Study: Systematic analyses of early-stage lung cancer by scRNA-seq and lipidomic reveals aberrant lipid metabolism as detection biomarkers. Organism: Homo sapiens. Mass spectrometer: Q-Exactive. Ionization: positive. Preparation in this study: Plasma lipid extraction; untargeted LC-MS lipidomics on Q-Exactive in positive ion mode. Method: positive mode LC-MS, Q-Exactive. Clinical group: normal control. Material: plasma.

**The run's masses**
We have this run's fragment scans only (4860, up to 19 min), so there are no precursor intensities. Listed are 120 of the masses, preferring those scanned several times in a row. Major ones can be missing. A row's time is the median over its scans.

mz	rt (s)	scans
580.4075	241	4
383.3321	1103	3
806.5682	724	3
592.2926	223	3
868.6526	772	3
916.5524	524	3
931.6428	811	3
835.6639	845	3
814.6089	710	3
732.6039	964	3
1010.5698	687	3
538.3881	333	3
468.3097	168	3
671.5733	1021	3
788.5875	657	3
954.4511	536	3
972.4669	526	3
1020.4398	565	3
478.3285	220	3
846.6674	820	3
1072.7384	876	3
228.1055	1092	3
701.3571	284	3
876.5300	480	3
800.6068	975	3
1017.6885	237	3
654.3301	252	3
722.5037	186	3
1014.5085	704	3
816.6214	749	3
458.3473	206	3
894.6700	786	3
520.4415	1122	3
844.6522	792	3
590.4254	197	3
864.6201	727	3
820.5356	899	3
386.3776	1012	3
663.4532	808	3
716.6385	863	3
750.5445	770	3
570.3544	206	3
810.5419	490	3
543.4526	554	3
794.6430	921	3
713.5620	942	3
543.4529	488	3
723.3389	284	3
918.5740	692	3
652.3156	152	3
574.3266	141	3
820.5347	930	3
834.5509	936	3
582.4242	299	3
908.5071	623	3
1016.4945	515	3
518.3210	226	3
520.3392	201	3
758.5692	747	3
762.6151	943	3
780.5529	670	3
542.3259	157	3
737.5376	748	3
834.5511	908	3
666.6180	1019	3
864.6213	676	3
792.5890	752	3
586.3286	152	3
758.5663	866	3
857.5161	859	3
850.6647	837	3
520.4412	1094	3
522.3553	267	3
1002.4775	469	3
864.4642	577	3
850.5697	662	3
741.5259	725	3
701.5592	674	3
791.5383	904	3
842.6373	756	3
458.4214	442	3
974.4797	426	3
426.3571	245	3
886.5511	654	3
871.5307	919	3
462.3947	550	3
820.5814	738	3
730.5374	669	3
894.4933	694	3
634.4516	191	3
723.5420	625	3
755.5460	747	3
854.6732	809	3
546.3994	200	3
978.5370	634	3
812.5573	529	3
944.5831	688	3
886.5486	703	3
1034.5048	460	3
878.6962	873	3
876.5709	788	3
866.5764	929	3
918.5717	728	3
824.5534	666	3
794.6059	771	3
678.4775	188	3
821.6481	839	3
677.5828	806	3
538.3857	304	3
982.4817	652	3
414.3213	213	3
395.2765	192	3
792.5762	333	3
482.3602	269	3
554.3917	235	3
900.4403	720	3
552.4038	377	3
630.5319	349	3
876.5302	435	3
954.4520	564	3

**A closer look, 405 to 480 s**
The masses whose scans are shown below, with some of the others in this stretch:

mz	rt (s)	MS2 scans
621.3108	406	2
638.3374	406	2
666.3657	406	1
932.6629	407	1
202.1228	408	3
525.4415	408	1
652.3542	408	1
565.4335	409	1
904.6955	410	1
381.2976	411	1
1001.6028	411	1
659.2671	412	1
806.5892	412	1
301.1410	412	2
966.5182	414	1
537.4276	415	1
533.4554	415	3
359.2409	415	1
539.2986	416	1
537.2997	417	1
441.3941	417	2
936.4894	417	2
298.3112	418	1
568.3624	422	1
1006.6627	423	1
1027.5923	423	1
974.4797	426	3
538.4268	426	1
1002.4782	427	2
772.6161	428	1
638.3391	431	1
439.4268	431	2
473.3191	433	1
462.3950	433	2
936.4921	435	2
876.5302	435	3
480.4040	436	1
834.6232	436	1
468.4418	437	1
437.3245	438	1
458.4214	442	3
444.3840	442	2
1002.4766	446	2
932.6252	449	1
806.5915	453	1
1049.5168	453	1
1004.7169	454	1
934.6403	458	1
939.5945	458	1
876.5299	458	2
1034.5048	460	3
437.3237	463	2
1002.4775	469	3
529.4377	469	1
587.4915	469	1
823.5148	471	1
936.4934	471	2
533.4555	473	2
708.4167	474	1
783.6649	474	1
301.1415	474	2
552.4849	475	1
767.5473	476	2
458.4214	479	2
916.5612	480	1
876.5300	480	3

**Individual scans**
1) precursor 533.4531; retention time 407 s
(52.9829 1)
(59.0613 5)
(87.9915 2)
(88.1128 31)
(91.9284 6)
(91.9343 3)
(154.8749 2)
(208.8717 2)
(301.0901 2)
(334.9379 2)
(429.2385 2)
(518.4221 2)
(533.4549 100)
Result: Ion formula C32H62NaO4+; adduct and structure open. Another ion of the same compound would help confirm this.

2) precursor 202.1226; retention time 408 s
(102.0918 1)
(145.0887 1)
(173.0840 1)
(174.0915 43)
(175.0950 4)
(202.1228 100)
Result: Mass differences fit C2H4 to 174.0915. [M+H]+ of C13H15NO; best candidate, uncertain: 6-ethoxy-2,4-dimethylquinoline, CCOc1ccc2nc(C)cc(C)c2c1. Class: Quinolines and derivatives.
Structure candidates for C13H15NO [M+H]+, most likely first:
  0.67 6-ethoxy-2,4-dimethylquinoline, CCOc1ccc2nc(C)cc(C)c2c1
  0.33 not listed

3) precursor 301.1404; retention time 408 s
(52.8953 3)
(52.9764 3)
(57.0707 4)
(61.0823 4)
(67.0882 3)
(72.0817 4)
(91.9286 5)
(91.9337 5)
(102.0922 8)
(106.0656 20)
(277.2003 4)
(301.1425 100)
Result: By mass alone: 106.0656 C7H8N+, 72.0817 C4H10N+, 57.0707 C4H9+. No confident formula. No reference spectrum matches.

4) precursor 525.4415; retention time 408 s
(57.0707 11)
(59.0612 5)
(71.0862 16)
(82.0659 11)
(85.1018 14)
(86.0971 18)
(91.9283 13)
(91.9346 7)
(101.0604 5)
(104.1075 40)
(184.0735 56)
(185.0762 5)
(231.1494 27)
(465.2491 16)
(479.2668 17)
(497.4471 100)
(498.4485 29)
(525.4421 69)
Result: Mass differences fit CO to 497.4471. By mass alone: 104.1075 C5H14NO+, 86.0971 C5H12N+, 85.1018 C6H13+, 82.0659 C5H8N+, 71.0862 C5H11+. No confident formula. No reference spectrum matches.

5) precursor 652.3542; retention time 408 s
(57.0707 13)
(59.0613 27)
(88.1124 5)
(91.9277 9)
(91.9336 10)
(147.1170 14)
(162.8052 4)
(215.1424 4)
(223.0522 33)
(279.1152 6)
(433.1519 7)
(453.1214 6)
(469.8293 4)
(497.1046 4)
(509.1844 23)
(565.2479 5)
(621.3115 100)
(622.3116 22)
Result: Mass differences fit CH5N to 621.3115. By mass alone: 59.0613 C2H7N2+, 57.0707 C4H9+. No confident formula. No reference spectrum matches.

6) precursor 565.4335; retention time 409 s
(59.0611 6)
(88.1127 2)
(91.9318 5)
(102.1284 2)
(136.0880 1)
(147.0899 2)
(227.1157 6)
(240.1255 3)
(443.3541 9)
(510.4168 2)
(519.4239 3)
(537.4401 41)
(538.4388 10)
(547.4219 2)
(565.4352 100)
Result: Mass differences fit CO to 537.4401. By mass alone: 88.1127 C5H14N+, 59.0611 C2H7N2+. No confident formula. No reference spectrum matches.

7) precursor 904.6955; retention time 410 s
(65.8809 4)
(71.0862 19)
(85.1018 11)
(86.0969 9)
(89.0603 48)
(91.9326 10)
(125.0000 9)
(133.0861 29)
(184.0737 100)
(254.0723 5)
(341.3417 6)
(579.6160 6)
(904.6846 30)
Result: By mass alone: 89.0603 C4H9O2+, 86.0969 C5H12N+, 85.1018 C6H13+, 71.0862 C5H11+. No confident formula. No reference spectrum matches.

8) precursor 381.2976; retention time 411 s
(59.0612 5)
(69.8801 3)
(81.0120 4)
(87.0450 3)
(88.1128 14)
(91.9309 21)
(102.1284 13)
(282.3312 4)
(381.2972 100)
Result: Ion formula C21H42NaO4+; adduct and structure open. Another ion of the same compound would help confirm this.

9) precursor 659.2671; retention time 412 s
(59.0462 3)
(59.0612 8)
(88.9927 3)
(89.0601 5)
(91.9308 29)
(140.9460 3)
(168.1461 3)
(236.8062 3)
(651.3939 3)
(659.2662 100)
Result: Best ion formula, uncertain: C33H50KO7P2+. Another ion of the same compound would help confirm this.

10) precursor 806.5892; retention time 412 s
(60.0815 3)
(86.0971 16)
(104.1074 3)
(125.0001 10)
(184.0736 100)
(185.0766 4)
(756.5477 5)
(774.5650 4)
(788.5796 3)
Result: Tentatively the lipid PC 35:1;O2 (C43H84NO10P, [M+H]+).

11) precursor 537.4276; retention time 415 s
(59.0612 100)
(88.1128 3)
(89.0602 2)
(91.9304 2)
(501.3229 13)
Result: By mass alone: 59.0612 C2H7N2+. Ranked ion formulas (unconfirmed): C31H57N2O5+, score 0.11. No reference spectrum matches.

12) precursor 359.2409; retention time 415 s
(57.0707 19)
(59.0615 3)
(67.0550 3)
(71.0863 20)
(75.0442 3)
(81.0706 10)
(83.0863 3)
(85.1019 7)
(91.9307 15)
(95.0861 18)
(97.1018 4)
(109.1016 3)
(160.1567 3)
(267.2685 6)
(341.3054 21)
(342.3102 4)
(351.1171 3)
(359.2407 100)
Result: Ion C17H36NaO6+, likely [M+Na]+ of C17H36O6; structure open. Another ion of the same compound would help confirm this.

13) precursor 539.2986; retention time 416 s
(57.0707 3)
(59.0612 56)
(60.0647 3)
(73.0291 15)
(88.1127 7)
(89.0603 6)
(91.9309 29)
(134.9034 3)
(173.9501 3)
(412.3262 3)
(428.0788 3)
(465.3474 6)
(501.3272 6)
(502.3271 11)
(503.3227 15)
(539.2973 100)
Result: Mass differences fit HCl to 503.3227. By mass alone: 89.0603 C4H9O2+, 88.1127 C5H14N+, 73.0291 C3H5O2+, 59.0612 C2H7N2+, 57.0707 C4H9+. No confident formula. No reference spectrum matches.

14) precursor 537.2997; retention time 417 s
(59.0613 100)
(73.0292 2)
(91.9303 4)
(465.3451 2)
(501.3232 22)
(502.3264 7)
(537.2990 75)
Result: Mass differences fit HCl to 501.3232. By mass alone: 59.0613 C2H7N2+. No confident formula. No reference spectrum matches.

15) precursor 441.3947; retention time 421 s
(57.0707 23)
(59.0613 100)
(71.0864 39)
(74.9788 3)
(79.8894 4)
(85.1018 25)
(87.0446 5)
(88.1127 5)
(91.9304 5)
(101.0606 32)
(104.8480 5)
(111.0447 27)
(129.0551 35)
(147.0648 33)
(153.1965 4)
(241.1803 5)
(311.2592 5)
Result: Ion C27H53O4+, likely [M+H]+ of C27H52O4; structure open.
Structure candidates for C27H52O4 [M+H]+, most likely first:
  0.14 CCCCCCCCCCCCCOC(=O)CCCCC(=O)OCCCCCCCC (in silico)
  0.86 not listed

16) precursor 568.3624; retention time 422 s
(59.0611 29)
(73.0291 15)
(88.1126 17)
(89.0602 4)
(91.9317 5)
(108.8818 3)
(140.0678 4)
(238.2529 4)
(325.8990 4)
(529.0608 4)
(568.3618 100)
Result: Best ion formula, uncertain: C29H55KNO7+. Another ion of the same compound would help confirm this.

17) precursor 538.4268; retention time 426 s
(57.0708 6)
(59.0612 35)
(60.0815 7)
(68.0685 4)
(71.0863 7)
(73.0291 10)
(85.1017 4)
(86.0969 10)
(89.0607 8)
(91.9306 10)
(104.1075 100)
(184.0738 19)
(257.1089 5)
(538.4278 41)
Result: Tentatively the lipid LPC O-20:0 (C28H60NO6P, [M+H]+).

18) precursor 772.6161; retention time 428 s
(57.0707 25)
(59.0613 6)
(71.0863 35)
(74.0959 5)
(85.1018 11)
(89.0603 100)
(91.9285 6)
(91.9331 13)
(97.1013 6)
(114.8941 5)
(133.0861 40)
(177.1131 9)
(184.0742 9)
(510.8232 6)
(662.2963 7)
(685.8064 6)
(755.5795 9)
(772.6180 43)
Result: [M+NH4]+ of C40H82O12; a weak lead is CCCCCCCCCCCCCCCCCCOCCOCCOCCOCCOCCOCCOCCOCCOCCOCCOCCO or something close to it.

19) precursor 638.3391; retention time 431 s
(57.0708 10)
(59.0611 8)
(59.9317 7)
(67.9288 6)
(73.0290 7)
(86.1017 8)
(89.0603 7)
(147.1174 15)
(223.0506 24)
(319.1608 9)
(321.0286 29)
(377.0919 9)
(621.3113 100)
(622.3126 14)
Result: Mass differences fit NH3 to 621.3113. Ion C33H54NO7P2+, likely [M+NH4]+ of C33H50O7P2; structure open. This scan alone may not settle the call.
Structure candidates for C33H50O7P2 [M+NH4]+, most likely first:
  0.36 CC(C)(C)c1ccc(OP2OCC3(CO2)COP(=O)(Oc2ccc(C(C)(C)C)cc2C(C)(C)C)OC3)c(C(C)(C)C)c1
  0.03 CC(C)(C)c1ccc(OP2(=O)OCC3(CO2)COP(=O)(c2ccc(C(C)(C)C)cc2C(C)(C)C)OC3)c(C(C)(C)C)c1 (in silico)
  0.61 not listed

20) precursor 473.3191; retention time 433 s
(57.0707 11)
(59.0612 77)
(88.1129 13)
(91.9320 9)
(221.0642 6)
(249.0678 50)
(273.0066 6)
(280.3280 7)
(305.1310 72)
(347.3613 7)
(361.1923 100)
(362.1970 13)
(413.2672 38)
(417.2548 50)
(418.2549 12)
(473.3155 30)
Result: Ion C29H46O3P+, likely [M+H]+ of C29H45O3P; structure open. This scan alone may not settle the call.
Structure candidates for C29H45O3P [M+H]+, most likely first:
  0.17 bis(2,4-ditert-butylphenyl) methyl phosphite, COP(Oc1ccc(C(C)(C)C)cc1C(C)(C)C)Oc1ccc(C(C)(C)C)cc1C(C)(C)C
  0.15 CC(C)(C)c1ccc(OP(C)(=O)Oc2ccc(C(C)(C)C)cc2C(C)(C)C)c(C(C)(C)C)c1
  0.68 not listed

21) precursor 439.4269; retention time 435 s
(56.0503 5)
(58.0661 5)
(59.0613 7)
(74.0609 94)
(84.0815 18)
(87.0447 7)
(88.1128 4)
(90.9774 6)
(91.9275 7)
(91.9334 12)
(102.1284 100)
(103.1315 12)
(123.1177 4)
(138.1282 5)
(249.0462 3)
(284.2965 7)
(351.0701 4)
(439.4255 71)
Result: Peaks explained: 102.1284 C6H16N+, 87.0447 C4H7O2+, 84.0815 C5H10N+, 74.0609 C3H8NO+. [M+H]+ of C27H54N2O2; a weak lead is CCCCCCCCCCCCCCCCCC(=O)NC1CC(C)(C)N(O)C(C)(C)C1 or something close to it.

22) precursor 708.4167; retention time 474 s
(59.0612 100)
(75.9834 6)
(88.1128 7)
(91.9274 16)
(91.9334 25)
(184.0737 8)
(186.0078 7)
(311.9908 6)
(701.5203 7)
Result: By mass alone: 88.1128 C5H14N+, 59.0612 C2H7N2+. No confident formula. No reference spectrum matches.

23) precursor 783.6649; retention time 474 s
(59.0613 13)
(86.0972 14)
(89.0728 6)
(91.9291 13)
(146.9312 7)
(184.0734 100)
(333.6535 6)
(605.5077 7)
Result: By mass alone: 89.0728 C3H9N2O+, 86.0972 C5H12N+, 59.0613 C2H7N2+. No confident formula. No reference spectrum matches.

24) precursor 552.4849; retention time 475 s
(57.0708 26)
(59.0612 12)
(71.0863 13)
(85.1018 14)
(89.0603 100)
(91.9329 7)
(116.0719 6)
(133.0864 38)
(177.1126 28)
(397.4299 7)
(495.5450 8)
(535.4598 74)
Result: Mass differences fit NH3 to 535.4598. [M+NH4]+ of C30H62O7; a weak lead is CCCCCCCCCCCCCCCCCCOCCOCCOCCOCCOCCOCCO or something close to it.

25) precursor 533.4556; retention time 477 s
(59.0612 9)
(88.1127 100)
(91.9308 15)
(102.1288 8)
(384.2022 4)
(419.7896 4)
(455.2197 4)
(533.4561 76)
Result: Ion formula C32H62NaO4+; adduct and structure open. Another ion of the same compound would help confirm this. Some main peaks are unassigned, so the spectrum may be mixed.

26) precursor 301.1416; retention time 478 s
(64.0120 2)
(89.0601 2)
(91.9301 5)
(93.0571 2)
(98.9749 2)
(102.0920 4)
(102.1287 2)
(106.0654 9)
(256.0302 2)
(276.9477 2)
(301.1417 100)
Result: By mass alone: 102.1287 C6H16N+, 89.0601 C4H9O2+. No confident formula. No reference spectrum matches.

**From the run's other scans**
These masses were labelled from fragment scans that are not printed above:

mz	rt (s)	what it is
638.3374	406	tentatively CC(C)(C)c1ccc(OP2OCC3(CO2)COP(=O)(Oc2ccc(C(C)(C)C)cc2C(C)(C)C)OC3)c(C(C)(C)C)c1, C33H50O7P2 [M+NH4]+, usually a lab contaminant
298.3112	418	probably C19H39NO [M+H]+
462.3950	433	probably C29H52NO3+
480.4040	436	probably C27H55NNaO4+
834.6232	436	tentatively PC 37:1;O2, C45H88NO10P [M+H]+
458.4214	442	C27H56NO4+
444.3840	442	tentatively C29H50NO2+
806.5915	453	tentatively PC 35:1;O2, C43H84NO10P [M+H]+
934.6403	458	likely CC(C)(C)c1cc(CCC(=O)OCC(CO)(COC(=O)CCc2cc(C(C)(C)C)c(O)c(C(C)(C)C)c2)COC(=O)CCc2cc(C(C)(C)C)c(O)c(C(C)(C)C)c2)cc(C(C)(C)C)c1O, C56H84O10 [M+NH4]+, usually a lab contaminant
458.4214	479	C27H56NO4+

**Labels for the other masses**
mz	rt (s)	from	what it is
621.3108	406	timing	probably [M+H]+ of the molecule that gives 638.3374 (C33H50O7P2), usually a lab contaminant
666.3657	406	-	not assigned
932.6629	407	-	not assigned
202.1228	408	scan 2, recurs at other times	tentatively 6-ethoxy-2,4-dimethylquinoline, C13H15NO [M+H]+ (perhaps background, or a peak's tail)
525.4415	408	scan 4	not assigned
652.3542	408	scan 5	not assigned
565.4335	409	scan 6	not assigned
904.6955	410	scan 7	not assigned
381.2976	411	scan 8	probably C21H42NaO4+
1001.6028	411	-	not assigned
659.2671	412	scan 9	tentatively C33H50KO7P2+
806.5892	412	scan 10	tentatively PC 35:1;O2, C43H84NO10P [M+H]+
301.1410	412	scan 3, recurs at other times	not assigned (perhaps background, or a peak's tail)
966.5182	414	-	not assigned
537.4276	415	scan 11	not assigned
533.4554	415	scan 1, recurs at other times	probably C32H62NaO4+ (perhaps background, or a peak's tail)
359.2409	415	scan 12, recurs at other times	probably C17H36O6 [M+Na]+ (perhaps background, or a peak's tail)
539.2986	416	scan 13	not assigned
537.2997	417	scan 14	not assigned
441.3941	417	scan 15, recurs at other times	probably C27H52O4 [M+H]+ (perhaps background, or a peak's tail)
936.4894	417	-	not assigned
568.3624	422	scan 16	tentatively C29H55KNO7+
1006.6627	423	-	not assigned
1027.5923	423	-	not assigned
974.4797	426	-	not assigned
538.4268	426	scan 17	tentatively LPC O-20:0, C28H60NO6P [M+H]+
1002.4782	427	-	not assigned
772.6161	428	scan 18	tentatively CCCCCCCCCCCCCCCCCCOCCOCCOCCOCCOCCOCCOCCOCCOCCOCCOCCO or an isomer, C40H82O12 [M+NH4]+, usually a lab contaminant
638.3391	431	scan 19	probably C33H50O7P2 [M+NH4]+
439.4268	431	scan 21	tentatively CCCCCCCCCCCCCCCCCC(=O)NC1CC(C)(C)N(O)C(C)(C)C1 or an isomer, C27H54N2O2 [M+H]+, usually a lab contaminant
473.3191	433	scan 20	probably C29H45O3P [M+H]+
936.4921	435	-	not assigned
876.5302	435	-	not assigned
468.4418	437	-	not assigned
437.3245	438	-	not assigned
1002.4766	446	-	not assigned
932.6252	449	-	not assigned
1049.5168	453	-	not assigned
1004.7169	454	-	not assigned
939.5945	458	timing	probably [M+Na]+ of the molecule that gives 934.6403 (C56H84O10), usually a lab contaminant
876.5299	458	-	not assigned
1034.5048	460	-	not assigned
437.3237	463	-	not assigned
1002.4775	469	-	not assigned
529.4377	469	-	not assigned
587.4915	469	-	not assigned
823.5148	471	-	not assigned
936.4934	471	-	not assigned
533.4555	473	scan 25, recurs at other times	probably C32H62NaO4+ (the spectrum may be mixed) (perhaps background, or a peak's tail)
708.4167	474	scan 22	not assigned
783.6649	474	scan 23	not assigned
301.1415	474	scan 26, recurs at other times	not assigned (perhaps background, or a peak's tail)
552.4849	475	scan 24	tentatively CCCCCCCCCCCCCCCCCCOCCOCCOCCOCCOCCOCCO or an isomer, C30H62O7 [M+NH4]+, usually a lab contaminant
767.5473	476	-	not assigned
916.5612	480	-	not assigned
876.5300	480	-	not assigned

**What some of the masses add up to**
- At 406 s, 2 masses probably come from one molecule, tentatively CC(C)(C)c1ccc(OP2OCC3(CO2)COP(=O)(Oc2ccc(C(C)(C)C)cc2C(C)(C)C)OC3)c(C(C)(C)C)c1 (C33H50O7P2), usually a lab contaminant: 638.3374 [M+NH4]+ and 621.3108 [M+H]+.
- At 458 s, 2 masses probably come from one molecule, likely CC(C)(C)c1cc(CCC(=O)OCC(CO)(COC(=O)CCc2cc(C(C)(C)C)c(O)c(C(C)(C)C)c2)COC(=O)CCc2cc(C(C)(C)C)c(O)c(C(C)(C)C)c2)cc(C(C)(C)C)c1O (C56H84O10), usually a lab contaminant: 934.6403 [M+NH4]+ and 939.5945 [M+Na]+.